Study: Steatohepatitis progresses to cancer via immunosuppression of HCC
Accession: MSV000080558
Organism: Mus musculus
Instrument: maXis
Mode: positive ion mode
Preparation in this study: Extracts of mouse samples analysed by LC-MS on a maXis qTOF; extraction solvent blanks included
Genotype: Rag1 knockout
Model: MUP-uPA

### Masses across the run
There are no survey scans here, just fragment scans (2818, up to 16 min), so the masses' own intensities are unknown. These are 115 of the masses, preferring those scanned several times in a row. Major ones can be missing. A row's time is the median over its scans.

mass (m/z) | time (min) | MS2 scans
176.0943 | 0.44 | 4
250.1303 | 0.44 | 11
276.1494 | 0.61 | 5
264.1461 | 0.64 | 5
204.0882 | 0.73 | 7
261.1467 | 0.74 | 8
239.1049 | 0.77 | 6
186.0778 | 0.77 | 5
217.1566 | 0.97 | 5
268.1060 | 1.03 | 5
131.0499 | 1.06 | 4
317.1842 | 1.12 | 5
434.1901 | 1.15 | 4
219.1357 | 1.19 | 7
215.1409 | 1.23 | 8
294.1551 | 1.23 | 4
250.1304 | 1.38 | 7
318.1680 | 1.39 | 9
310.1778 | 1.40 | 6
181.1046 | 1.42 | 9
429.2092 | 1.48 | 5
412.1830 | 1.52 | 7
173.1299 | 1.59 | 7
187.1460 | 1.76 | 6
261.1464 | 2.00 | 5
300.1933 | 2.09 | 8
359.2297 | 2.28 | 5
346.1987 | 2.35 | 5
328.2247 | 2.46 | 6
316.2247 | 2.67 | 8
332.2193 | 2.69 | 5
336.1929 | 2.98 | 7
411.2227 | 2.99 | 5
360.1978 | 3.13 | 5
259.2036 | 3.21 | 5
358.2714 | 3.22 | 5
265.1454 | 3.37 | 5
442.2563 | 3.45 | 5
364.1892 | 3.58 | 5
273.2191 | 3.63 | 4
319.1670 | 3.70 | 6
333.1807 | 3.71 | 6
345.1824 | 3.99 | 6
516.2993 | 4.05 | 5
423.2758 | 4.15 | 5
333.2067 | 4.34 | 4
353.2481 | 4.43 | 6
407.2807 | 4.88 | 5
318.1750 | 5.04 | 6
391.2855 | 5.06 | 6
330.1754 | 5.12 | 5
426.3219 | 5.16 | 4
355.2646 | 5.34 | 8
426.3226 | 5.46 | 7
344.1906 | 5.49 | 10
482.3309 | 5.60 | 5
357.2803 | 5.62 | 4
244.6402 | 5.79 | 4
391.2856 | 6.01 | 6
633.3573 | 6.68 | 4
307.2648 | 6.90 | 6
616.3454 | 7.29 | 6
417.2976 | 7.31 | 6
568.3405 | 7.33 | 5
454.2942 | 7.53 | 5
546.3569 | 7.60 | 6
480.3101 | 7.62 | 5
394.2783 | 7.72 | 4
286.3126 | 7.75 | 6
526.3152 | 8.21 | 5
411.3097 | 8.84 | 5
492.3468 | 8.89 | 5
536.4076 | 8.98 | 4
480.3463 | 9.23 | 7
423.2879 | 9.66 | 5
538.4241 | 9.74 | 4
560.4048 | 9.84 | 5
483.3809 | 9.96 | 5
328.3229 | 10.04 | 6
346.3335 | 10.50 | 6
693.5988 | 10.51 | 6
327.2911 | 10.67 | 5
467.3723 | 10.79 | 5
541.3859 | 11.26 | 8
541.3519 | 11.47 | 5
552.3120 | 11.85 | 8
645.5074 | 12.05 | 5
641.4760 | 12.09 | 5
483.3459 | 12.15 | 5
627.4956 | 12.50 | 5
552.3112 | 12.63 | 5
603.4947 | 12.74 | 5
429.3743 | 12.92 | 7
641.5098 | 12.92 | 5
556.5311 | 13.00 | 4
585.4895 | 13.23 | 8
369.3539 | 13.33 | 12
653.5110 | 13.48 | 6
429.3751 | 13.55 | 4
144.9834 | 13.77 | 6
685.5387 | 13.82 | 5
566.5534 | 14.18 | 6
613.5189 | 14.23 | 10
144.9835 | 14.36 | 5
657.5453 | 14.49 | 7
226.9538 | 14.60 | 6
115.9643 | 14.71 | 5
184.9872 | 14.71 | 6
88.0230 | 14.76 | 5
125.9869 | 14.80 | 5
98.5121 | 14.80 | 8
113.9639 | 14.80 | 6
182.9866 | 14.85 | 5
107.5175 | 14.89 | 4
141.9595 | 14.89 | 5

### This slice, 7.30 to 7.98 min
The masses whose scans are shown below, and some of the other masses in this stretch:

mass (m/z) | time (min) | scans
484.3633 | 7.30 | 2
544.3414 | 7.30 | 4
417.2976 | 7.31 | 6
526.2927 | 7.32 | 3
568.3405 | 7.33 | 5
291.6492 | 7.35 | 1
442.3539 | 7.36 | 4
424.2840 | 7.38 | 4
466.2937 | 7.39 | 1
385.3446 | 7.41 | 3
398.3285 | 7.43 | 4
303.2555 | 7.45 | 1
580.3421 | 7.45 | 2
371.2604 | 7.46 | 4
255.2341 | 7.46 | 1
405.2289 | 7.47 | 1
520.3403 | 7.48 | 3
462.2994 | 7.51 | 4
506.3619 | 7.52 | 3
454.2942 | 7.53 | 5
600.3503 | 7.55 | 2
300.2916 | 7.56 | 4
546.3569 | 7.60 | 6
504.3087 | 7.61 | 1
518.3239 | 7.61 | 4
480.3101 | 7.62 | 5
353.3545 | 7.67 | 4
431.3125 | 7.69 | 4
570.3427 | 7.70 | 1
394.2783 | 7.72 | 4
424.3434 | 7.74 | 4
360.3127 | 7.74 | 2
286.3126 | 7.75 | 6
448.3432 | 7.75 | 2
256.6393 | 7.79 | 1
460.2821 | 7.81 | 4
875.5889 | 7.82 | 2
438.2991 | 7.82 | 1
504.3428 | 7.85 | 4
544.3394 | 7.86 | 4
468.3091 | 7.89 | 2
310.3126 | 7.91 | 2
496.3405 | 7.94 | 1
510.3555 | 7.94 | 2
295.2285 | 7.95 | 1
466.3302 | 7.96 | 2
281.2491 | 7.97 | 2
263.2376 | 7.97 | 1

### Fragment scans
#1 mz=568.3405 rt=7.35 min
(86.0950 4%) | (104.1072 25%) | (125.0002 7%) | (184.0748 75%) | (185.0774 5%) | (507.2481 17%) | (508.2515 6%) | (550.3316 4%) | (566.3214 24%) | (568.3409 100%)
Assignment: Probably LPC 22:6, C30H50NO7P, as [M+H]+.
Peaks: 104.1072 = C5H14NO+; 125.0002 = C2H6O4P+; 550.3316 = C30H49NO6P+ (loss of H2O); 568.3409 = precursor

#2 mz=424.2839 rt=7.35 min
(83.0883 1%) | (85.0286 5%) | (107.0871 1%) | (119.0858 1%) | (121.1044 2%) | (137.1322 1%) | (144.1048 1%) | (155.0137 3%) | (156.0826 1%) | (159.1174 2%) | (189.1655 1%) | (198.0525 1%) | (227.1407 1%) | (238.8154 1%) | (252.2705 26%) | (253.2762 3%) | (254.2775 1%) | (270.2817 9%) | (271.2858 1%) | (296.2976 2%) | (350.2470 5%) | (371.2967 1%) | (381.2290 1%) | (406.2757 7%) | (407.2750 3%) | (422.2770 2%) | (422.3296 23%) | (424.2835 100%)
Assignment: Probably LPE O-15:1, C20H42NO6P, as [M+H]+.
Peaks: 85.0286 = C4H5O2+; 107.0871 = C8H11+; 119.0858 = C9H11+; 137.1322 = C10H17+; 156.0826 = C11H10N+; 159.1174 = C12H15+; 189.1655 = C14H21+; 198.0525 = C5H13NO5P+; 227.1407 = C9H24O4P+; 252.2705 = C17H34N+; 270.2817 = C17H36NO+; 296.2976 = C19H38NO+; 350.2470 = C17H37NO4P+ (loss of C3H6O2); 406.2757 = C20H41NO5P+ (loss of H2O); 424.2835 = precursor

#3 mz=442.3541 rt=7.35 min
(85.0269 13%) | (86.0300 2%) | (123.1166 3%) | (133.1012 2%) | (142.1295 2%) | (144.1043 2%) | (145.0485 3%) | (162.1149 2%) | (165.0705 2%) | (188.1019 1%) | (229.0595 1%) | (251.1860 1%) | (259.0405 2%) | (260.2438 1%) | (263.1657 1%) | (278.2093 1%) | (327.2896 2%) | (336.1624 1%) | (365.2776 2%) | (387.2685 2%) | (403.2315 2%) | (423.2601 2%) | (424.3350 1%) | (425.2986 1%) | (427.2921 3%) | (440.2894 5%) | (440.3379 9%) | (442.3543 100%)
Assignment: Ion formula probably C25H48NO5+. A better scan would help confirm this.

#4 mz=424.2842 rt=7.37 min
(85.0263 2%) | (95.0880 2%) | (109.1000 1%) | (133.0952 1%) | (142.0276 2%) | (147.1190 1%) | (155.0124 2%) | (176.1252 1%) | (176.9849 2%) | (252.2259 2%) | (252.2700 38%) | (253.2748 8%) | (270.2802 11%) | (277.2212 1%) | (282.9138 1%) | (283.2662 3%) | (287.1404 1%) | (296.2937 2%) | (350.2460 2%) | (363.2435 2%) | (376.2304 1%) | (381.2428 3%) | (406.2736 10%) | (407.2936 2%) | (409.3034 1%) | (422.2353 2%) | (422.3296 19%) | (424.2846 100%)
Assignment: Probably LPE O-15:1, C20H42NO6P, as [M+H]+.
Peaks: 142.0276 = C2H9NO4P+; 252.2700 = C17H34N+; 270.2802 = C17H36NO+; 283.2662 = C18H35O2+; 296.2937 = C19H38NO+; 350.2460 = C17H37NO4P+ (loss of C3H6O2); 381.2428 = C18H38O6P+ (loss of C2H5N); 406.2736 = C20H41NO5P+ (loss of H2O); 424.2846 = precursor

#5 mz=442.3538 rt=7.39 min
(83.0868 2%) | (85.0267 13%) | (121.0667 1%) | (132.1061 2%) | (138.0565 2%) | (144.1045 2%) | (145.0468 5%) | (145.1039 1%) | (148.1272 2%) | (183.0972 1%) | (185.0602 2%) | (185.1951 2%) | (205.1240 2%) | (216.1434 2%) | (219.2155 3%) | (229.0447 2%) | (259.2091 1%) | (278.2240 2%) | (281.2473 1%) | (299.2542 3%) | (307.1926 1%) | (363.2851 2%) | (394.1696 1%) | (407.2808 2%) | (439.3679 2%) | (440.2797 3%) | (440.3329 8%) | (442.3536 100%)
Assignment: Ion formula probably C25H48NO5+. A better scan would help confirm this.

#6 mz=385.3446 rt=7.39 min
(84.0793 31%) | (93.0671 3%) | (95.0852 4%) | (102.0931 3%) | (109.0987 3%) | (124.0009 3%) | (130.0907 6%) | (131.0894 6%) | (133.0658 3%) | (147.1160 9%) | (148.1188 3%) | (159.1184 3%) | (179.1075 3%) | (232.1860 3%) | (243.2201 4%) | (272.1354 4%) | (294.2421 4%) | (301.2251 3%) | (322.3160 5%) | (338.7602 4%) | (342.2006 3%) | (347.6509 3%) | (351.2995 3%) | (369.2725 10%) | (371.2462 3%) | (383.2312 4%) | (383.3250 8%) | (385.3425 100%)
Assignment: Ion formula probably C22H45N2O3+.

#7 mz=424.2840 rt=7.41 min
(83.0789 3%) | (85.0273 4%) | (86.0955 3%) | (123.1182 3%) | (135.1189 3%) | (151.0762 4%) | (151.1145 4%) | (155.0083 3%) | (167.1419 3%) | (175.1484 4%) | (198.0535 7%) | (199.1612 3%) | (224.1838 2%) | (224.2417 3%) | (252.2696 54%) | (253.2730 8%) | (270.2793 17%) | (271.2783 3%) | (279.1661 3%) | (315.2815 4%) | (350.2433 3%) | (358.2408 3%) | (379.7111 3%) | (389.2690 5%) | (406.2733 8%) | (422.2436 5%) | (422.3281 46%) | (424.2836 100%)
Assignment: Probably LPE O-15:1, C20H42NO6P, as [M+H]+.
Peaks: 85.0273 = C4H5O2+; 86.0955 = C5H12N+; 123.1182 = C9H15+; 135.1189 = C10H15+; 151.0762 = C9H11O2+; 175.1484 = C13H19+; 198.0535 = C5H13NO5P+; 252.2696 = C17H34N+; 270.2793 = C17H36NO+; 350.2433 = C17H37NO4P+ (loss of C3H6O2); 358.2408 = C15H37NO6P+ (loss of C5H6); 406.2733 = C20H41NO5P+ (loss of H2O); 424.2836 = precursor

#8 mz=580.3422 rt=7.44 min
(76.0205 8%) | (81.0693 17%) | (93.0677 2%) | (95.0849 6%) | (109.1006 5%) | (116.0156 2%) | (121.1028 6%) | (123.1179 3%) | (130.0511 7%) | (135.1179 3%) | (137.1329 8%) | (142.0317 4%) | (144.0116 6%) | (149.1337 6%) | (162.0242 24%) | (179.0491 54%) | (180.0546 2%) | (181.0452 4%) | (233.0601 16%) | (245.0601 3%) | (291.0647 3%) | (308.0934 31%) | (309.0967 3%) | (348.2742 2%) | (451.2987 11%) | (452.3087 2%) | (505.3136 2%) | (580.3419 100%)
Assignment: Tentatively CC(C)=CCCC(C)=CCCC(C)=CCCC(C)=CCSCC(NC(=O)CCC(N)C(=O)O)C(=O)NCC(=O)O or a related isomer (C30H49N3O6S, [M+H]+).
Peaks: 76.0205 = C2H6NS+; 81.0693 = C6H9+; 93.0677 = C2H9N2O2+; 95.0849 = C7H11+; 109.1006 = C8H13+; 116.0156 = C4H6NOS+; 121.1028 = C9H13+; 123.1179 = C9H15+; 130.0511 = C5H8NO3+; 135.1179 = C10H15+; 137.1329 = C10H17+; 142.0317 = C6H8NOS+; 144.0116 = C5H6NO2S+; 149.1337 = C11H17+; 162.0242 = C5H8NO3S+; 505.3136 = C28H45N2O4S+ (loss of C2H5NO2); 580.3419 = precursor

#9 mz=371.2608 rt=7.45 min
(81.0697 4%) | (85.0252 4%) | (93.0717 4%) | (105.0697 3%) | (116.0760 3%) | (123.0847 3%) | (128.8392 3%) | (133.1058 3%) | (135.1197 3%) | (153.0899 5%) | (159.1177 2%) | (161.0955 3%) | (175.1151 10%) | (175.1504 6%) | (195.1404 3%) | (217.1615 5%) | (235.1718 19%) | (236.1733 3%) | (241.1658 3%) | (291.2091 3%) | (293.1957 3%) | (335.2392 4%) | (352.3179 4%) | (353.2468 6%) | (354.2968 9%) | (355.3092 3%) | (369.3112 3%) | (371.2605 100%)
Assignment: Ion formula probably C24H35O3+. May be an in-source fragment.

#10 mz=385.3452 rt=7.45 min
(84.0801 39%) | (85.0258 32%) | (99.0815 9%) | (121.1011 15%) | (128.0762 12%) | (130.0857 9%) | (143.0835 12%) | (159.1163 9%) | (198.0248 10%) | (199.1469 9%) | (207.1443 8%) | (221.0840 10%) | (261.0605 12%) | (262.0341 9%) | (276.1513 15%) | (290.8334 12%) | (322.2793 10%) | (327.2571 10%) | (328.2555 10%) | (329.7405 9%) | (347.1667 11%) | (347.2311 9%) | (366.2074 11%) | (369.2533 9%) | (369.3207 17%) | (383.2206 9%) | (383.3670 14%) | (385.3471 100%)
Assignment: Ion formula probably C22H45N2O3+. A better scan would help confirm this.

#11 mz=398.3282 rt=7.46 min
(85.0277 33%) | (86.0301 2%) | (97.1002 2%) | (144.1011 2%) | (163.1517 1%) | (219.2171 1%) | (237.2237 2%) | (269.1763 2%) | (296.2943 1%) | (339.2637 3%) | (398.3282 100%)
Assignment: C23H44NO4+; most likely C23H44NO4 as [M]+. No structure assigned. Likely class: Fatty Acyls.
Peaks: 85.0277 = C4H5O2+; 97.1002 = C7H13+; 144.1011 = C7H14NO2+; 237.2237 = C16H29O+; 269.1763 = C15H25O4+; 296.2943 = C19H38NO+; 398.3282 = precursor

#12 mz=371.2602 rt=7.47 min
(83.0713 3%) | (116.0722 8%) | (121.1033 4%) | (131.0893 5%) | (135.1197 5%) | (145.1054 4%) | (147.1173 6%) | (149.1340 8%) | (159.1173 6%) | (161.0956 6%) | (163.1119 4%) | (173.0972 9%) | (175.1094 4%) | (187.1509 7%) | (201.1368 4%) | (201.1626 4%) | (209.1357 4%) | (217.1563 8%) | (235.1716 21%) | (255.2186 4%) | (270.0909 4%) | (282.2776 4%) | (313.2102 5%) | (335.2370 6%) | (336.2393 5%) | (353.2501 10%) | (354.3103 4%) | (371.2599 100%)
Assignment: Ion formula C24H35O3+; adduct and structure open. May be an in-source fragment.

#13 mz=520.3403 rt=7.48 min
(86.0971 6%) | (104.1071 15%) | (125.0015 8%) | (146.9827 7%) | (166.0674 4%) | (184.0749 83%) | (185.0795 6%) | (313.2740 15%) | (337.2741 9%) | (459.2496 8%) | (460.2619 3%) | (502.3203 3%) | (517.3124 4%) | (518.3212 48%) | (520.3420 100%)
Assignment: Tentatively the lipid LPC 18:2 (C26H50NO7P, [M+H]+).
Peaks: 86.0971 = C5H12N+; 104.1071 = C5H14NO+; 125.0015 = C2H6O4P+; 166.0674 = C12H8N+; 313.2740 = C19H37O3+; 337.2741 = C21H37O3+; 520.3420 = precursor

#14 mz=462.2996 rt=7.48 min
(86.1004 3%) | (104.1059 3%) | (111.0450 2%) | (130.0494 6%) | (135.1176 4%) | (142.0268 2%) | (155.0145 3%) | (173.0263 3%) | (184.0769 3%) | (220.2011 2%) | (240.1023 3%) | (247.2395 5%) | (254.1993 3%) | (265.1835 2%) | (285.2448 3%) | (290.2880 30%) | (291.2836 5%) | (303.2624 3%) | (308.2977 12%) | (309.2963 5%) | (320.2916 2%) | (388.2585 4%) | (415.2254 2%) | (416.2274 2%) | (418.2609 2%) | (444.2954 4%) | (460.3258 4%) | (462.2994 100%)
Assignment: Ion formula probably C23H45NO6P+.
Peaks: 104.1059 = C5H14NO+; 111.0450 = C6H7O2+; 130.0494 = C5H8NO3+; 135.1176 = C10H15+; 142.0268 = C2H9NO4P+; 184.0769 = C12H10NO+; 265.1835 = C16H25O3+; 285.2448 = C17H33O3+; 290.2880 = C20H36N+; 308.2977 = C20H38NO+; 462.2994 = precursor

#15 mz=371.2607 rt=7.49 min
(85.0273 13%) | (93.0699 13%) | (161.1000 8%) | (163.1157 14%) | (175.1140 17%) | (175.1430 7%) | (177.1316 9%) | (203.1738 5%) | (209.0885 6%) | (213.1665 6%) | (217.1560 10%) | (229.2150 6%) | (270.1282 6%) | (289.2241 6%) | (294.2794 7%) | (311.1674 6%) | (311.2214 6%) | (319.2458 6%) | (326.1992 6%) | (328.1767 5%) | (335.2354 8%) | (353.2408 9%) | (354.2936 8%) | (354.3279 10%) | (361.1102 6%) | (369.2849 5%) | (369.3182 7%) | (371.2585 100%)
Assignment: Ion formula C24H35O3+; adduct and structure open. A better scan would help confirm this.

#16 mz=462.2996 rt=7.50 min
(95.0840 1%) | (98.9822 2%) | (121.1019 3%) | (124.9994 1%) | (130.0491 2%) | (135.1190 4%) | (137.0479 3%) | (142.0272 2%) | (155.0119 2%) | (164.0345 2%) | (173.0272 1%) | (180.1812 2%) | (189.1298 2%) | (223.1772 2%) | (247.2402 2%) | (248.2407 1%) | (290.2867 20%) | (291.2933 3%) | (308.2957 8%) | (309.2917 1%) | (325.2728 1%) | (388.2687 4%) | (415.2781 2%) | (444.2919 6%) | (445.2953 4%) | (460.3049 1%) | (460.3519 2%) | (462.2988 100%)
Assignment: C23H45NO6P+; most likely C23H44NO6P as [M+H]+. No structure assigned.
Peaks: 121.1019 = C9H13+; 124.9994 = C2H6O4P+; 130.0491 = C5H8NO3+; 135.1190 = C10H15+; 142.0272 = C2H9NO4P+; 164.0345 = C8H6NO3+; 189.1298 = C13H17O+; 248.2407 = C17H30N+; 290.2867 = C20H36N+; 308.2957 = C20H38NO+; 325.2728 = C20H37O3+; 444.2919 = C23H43NO5P+ (loss of H2O); 462.2988 = precursor

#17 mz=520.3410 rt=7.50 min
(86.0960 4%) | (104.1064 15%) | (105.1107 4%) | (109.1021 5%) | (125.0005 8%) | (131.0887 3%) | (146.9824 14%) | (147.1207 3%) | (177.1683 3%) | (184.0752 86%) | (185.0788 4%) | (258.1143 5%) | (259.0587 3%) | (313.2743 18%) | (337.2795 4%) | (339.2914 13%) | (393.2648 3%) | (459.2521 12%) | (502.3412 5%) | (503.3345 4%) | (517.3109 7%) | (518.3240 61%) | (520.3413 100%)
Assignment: C26H51NO7P+; most likely C26H50NO7P as [M+H]+. No structure assigned.
Peaks: 86.0960 = C5H12N+; 104.1064 = C5H14NO+; 109.1021 = C8H13+; 125.0005 = C2H6O4P+; 258.1143 = C15H16NO3+; 313.2743 = C19H37O3+; 339.2914 = C21H39O3+; 520.3413 = precursor

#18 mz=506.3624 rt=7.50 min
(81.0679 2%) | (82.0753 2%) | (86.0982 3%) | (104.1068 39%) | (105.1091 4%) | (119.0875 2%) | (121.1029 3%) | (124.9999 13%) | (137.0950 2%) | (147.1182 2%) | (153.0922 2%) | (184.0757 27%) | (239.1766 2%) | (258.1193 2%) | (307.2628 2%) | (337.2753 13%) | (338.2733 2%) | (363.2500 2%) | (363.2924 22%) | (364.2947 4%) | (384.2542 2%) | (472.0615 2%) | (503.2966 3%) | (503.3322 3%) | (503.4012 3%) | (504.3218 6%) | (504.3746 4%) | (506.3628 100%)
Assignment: Tentatively the lipid LPC O-18:2 (C26H52NO6P, [M+H]+).
Peaks: 86.0982 = C5H12N+; 104.1068 = C5H14NO+; 119.0875 = C9H11+; 121.1029 = C9H13+; 124.9999 = C2H6O4P+; 137.0950 = C9H13O+; 147.1182 = C11H15+; 153.0922 = C9H13O2+; 239.1766 = C11H28O3P+; 307.2628 = C20H35O2+; 337.2753 = C21H37O3+; 338.2733 = C20H36NO3+; 363.2924 = C23H39O3+; 384.2542 = C17H39NO6P+; 506.3628 = precursor

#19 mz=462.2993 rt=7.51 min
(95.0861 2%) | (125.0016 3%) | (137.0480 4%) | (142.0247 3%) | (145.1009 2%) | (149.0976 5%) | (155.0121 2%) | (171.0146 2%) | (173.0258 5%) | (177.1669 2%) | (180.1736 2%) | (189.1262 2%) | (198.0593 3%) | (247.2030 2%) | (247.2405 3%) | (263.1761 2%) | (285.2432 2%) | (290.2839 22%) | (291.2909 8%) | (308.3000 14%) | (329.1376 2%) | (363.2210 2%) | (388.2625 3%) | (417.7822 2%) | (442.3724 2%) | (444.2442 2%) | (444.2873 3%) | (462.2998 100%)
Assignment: Tentatively the lipid LPE O-18:3 (C23H44NO6P, [M+H]+). A better scan would help confirm this.
Peaks: 95.0861 = C7H11+; 125.0016 = C2H6O4P+; 145.1009 = C11H13+; 149.0976 = C10H13O+; 180.1736 = C12H22N+; 247.2405 = C18H31+; 263.1761 = C13H28O3P+; 285.2432 = C17H33O3+; 290.2839 = C20H36N+; 388.2625 = C20H39NO4P+ (loss of C3H6O2); 444.2873 = C23H43NO5P+ (loss of H2O); 462.2998 = precursor

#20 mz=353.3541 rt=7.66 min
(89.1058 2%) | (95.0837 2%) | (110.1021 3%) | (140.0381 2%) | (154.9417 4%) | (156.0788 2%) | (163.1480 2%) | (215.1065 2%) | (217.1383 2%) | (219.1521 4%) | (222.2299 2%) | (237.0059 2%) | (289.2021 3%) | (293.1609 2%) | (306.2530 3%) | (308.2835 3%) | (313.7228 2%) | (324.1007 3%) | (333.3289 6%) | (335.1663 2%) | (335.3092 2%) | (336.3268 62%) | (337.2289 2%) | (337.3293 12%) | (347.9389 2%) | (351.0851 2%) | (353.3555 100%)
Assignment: C22H45N2O+; most likely C22H44N2O as [M+H]+. No structure assigned.
Peaks: 336.3268 = C22H42NO+ (loss of NH3); 353.3555 = precursor

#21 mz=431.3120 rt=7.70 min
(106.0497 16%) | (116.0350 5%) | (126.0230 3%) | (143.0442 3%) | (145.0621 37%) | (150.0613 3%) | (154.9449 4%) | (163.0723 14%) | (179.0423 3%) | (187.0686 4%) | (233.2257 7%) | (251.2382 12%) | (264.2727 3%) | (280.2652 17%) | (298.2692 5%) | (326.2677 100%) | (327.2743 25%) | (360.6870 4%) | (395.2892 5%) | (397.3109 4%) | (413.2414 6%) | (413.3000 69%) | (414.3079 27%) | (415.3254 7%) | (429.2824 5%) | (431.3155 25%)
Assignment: C22H43N2O6+; most likely C22H42N2O6 as [M+H]+. No structure assigned.
Peaks: 106.0497 = C3H8NO3+; 116.0350 = C4H6NO3+; 145.0621 = C5H9N2O3+; 163.0723 = C5H11N2O4+; 251.2382 = C17H31O+; 280.2652 = C18H34NO+; 326.2677 = C19H36NO3+; 395.2892 = C22H39N2O4+ (loss of 2 H2O); 413.3000 = C22H41N2O5+ (loss of H2O); 431.3155 = precursor
Structure candidates for C22H42N2O6 [M+H]+, most likely first: 0.46 N-3-hydroxy-13-methyl-hexadecanoyl glycyl-serine, CC(C)CCCCCCCCCCCC(O)CC(=O)NCC(=O)NC(CO)C(=O)O; 0.04 CCCCCCCCCCCCCCC(O)CC(=O)NCC(=O)NC(CO)C(=O)O (in silico); 0.50 other

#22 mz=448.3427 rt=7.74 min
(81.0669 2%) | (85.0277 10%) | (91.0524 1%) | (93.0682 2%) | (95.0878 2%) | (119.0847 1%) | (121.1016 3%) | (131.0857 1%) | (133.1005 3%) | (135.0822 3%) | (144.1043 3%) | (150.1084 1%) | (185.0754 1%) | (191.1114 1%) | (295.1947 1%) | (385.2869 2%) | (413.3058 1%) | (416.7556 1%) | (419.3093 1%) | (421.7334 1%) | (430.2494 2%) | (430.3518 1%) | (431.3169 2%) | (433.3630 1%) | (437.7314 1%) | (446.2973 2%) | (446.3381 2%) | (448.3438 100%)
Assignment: Ion formula C27H46NO4+; adduct and structure open.
Peaks: 85.0277 = C4H5O2+; 119.0847 = C9H11+; 121.1016 = C9H13+; 131.0857 = C10H11+; 133.1005 = C10H13+; 135.0822 = C9H11O+; 144.1043 = C7H14NO2+; 295.1947 = C17H27O4+; 413.3058 = C27H41O3+ (loss of H2O + NH3); 431.3169 = C27H43O4+ (loss of NH3); 448.3438 = precursor

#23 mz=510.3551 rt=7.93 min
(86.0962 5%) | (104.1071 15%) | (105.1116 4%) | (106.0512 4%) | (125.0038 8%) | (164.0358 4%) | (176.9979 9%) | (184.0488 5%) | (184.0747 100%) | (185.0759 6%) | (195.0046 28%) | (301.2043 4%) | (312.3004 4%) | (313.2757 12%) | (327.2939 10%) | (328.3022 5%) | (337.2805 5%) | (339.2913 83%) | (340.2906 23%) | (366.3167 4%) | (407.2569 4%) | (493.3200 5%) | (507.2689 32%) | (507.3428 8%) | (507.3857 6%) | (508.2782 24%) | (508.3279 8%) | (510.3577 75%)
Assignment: Fragments are those of a lysophosphatidylcholine. Mass fits LPC 17:0, C25H52NO7P, as [M+H]+.
Peaks: 86.0962 = C5H12N+; 104.1071 = C5H14NO+; 164.0358 = C8H6NO3+; 195.0046 = C5H8O6P+; 313.2757 = C19H37O3+; 328.3022 = C23H38N+; 339.2913 = C21H39O3+; 366.3167 = C19H45NO3P+; 407.2569 = C20H40O6P+; 510.3577 = precursor

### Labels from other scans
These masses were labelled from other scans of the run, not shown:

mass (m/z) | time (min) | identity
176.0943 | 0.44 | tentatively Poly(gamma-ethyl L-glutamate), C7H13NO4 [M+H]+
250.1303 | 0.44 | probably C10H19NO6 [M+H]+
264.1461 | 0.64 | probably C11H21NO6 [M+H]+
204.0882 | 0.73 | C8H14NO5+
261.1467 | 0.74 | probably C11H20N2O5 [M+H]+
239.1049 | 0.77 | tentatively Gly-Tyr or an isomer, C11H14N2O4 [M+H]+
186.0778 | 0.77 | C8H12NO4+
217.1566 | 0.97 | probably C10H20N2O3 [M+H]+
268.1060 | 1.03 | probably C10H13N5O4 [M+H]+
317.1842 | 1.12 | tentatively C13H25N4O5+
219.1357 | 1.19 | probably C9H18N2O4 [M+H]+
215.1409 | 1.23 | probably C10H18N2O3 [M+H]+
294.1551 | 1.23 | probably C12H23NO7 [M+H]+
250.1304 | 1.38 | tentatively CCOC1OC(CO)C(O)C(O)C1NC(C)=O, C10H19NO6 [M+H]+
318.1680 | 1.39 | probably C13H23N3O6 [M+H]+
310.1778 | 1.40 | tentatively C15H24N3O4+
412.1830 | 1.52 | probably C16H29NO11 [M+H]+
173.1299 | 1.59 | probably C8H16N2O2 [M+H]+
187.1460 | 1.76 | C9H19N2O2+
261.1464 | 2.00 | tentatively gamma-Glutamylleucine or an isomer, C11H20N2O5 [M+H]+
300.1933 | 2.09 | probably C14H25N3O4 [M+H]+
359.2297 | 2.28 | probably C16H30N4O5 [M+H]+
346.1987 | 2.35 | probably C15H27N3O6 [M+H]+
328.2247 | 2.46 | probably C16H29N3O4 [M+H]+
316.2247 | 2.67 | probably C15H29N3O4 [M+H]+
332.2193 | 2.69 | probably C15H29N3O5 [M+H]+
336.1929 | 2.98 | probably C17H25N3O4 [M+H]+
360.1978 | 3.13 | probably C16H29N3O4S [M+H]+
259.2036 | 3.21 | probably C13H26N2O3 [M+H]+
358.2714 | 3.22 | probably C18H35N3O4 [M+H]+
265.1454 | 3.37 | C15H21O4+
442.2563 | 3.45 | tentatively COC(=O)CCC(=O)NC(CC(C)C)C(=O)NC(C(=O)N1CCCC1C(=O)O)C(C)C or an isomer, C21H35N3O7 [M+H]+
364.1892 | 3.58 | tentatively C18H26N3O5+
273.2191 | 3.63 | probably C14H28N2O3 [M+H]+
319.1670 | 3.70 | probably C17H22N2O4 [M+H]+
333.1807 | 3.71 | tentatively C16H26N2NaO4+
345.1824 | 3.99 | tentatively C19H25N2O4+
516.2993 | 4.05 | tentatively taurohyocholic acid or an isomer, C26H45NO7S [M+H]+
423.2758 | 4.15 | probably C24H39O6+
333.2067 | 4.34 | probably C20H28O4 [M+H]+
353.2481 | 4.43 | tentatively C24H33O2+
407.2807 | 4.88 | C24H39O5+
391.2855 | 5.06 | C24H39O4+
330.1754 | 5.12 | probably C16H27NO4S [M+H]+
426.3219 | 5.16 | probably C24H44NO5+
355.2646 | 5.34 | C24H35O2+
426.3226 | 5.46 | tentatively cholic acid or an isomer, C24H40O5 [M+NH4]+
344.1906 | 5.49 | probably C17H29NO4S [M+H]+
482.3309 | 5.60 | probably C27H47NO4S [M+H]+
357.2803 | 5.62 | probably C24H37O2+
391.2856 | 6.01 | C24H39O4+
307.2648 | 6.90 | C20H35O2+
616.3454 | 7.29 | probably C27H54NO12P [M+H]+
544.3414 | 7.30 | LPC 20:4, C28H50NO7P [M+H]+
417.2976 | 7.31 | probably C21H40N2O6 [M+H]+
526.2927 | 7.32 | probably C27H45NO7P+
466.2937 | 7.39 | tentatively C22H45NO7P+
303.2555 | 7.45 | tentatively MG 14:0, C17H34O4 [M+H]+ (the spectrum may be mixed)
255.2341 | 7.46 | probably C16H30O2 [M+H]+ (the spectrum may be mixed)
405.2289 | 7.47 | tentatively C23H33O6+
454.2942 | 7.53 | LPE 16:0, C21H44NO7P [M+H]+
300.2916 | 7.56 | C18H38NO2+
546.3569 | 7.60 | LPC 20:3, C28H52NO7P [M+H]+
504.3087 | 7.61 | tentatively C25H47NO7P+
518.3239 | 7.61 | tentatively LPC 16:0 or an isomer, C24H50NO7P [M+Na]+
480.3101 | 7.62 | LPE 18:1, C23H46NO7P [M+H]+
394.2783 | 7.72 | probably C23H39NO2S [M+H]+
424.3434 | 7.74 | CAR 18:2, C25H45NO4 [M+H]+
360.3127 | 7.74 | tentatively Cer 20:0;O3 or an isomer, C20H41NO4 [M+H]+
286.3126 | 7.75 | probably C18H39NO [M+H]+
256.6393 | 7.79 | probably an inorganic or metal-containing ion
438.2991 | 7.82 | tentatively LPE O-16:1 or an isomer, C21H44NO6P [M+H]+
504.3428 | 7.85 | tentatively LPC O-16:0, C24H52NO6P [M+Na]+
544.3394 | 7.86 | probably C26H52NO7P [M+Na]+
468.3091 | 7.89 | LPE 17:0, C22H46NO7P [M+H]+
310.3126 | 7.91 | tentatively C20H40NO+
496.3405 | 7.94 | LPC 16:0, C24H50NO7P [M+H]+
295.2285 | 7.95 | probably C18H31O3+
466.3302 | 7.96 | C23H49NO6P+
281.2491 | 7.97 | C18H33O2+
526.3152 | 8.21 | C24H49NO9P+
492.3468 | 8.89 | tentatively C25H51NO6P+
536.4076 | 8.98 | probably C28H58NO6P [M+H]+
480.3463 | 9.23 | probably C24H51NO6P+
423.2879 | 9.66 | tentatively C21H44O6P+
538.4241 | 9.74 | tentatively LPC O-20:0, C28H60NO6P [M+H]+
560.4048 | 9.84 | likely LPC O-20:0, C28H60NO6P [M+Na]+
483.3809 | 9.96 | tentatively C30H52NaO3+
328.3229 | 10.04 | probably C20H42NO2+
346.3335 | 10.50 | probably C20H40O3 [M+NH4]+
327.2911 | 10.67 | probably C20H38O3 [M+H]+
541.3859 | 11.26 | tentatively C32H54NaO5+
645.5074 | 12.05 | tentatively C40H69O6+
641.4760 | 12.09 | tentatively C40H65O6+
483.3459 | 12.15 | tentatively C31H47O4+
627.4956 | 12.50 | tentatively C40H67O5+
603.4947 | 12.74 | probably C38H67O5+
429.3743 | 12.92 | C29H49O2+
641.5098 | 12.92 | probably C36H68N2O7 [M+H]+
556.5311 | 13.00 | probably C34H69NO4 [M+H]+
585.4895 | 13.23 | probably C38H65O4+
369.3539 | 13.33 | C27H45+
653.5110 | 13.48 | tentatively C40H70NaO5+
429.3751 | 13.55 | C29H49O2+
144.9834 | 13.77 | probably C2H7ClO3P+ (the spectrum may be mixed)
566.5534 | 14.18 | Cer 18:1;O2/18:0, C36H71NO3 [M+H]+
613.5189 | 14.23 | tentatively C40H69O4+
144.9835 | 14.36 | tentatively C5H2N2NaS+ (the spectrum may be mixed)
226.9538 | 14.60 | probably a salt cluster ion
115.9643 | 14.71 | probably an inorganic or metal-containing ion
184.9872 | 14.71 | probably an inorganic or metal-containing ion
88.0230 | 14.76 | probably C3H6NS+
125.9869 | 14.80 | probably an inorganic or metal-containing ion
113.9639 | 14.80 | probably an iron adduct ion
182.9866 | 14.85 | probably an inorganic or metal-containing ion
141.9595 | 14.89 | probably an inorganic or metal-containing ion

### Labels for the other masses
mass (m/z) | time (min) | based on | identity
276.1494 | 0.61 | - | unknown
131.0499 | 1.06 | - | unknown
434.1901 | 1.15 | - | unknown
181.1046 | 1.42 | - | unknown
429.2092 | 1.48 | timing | probably [M+NH4]+ of the molecule that gives 412.1830 (C16H29NO11)
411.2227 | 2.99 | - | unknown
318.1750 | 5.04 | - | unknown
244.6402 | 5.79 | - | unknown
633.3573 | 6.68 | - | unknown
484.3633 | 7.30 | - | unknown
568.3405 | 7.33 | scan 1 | likely LPC 22:6, C30H50NO7P [M+H]+
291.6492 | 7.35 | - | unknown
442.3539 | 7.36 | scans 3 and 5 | tentatively C25H48NO5+
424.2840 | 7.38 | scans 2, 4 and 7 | likely LPE O-15:1, C20H42NO6P [M+H]+
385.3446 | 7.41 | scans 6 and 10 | tentatively C22H45N2O3+
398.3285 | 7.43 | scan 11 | probably C23H44NO4 [M]+
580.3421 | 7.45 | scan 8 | tentatively CC(C)=CCCC(C)=CCCC(C)=CCCC(C)=CCSCC(NC(=O)CCC(N)C(=O)O)C(=O)NCC(=O)O or an isomer, C30H49N3O6S [M+H]+
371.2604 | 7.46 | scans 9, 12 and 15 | tentatively C24H35O3+
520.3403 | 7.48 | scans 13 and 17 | tentatively LPC 18:2, C26H50NO7P [M+H]+
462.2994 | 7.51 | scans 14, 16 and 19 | tentatively LPE O-18:3, C23H44NO6P [M+H]+
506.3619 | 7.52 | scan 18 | tentatively LPC O-18:2, C26H52NO6P [M+H]+
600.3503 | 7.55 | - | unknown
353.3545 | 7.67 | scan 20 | probably C22H44N2O [M+H]+
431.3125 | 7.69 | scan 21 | probably C22H42N2O6 [M+H]+
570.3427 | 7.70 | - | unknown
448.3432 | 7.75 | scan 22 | C27H46NO4+
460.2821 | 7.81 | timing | probably [M+Na]+ of the molecule that gives 438.2991 (tentatively LPE O-16:1 or an isomer)
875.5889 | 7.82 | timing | probably [2M+H]+ of the molecule that gives 438.2991 (tentatively LPE O-16:1 or an isomer)
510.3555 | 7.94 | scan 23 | LPC 17:0, C25H52NO7P [M+H]+
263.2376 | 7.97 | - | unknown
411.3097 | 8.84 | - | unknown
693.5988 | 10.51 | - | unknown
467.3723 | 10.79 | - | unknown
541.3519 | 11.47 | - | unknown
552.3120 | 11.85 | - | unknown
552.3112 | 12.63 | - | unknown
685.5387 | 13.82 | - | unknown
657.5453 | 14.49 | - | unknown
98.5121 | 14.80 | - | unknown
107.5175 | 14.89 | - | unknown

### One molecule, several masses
- At 1.52 min, 2 masses probably come from one molecule, C16H29NO11: 412.1830 [M+H]+ and 429.2092 [M+NH4]+.
- At 7.82 min, 3 masses probably come from one molecule, tentatively LPE O-16:1 or an isomer (C21H44NO6P): 438.2991 [M+H]+, 460.2821 [M+Na]+ and 875.5889 [2M+H]+.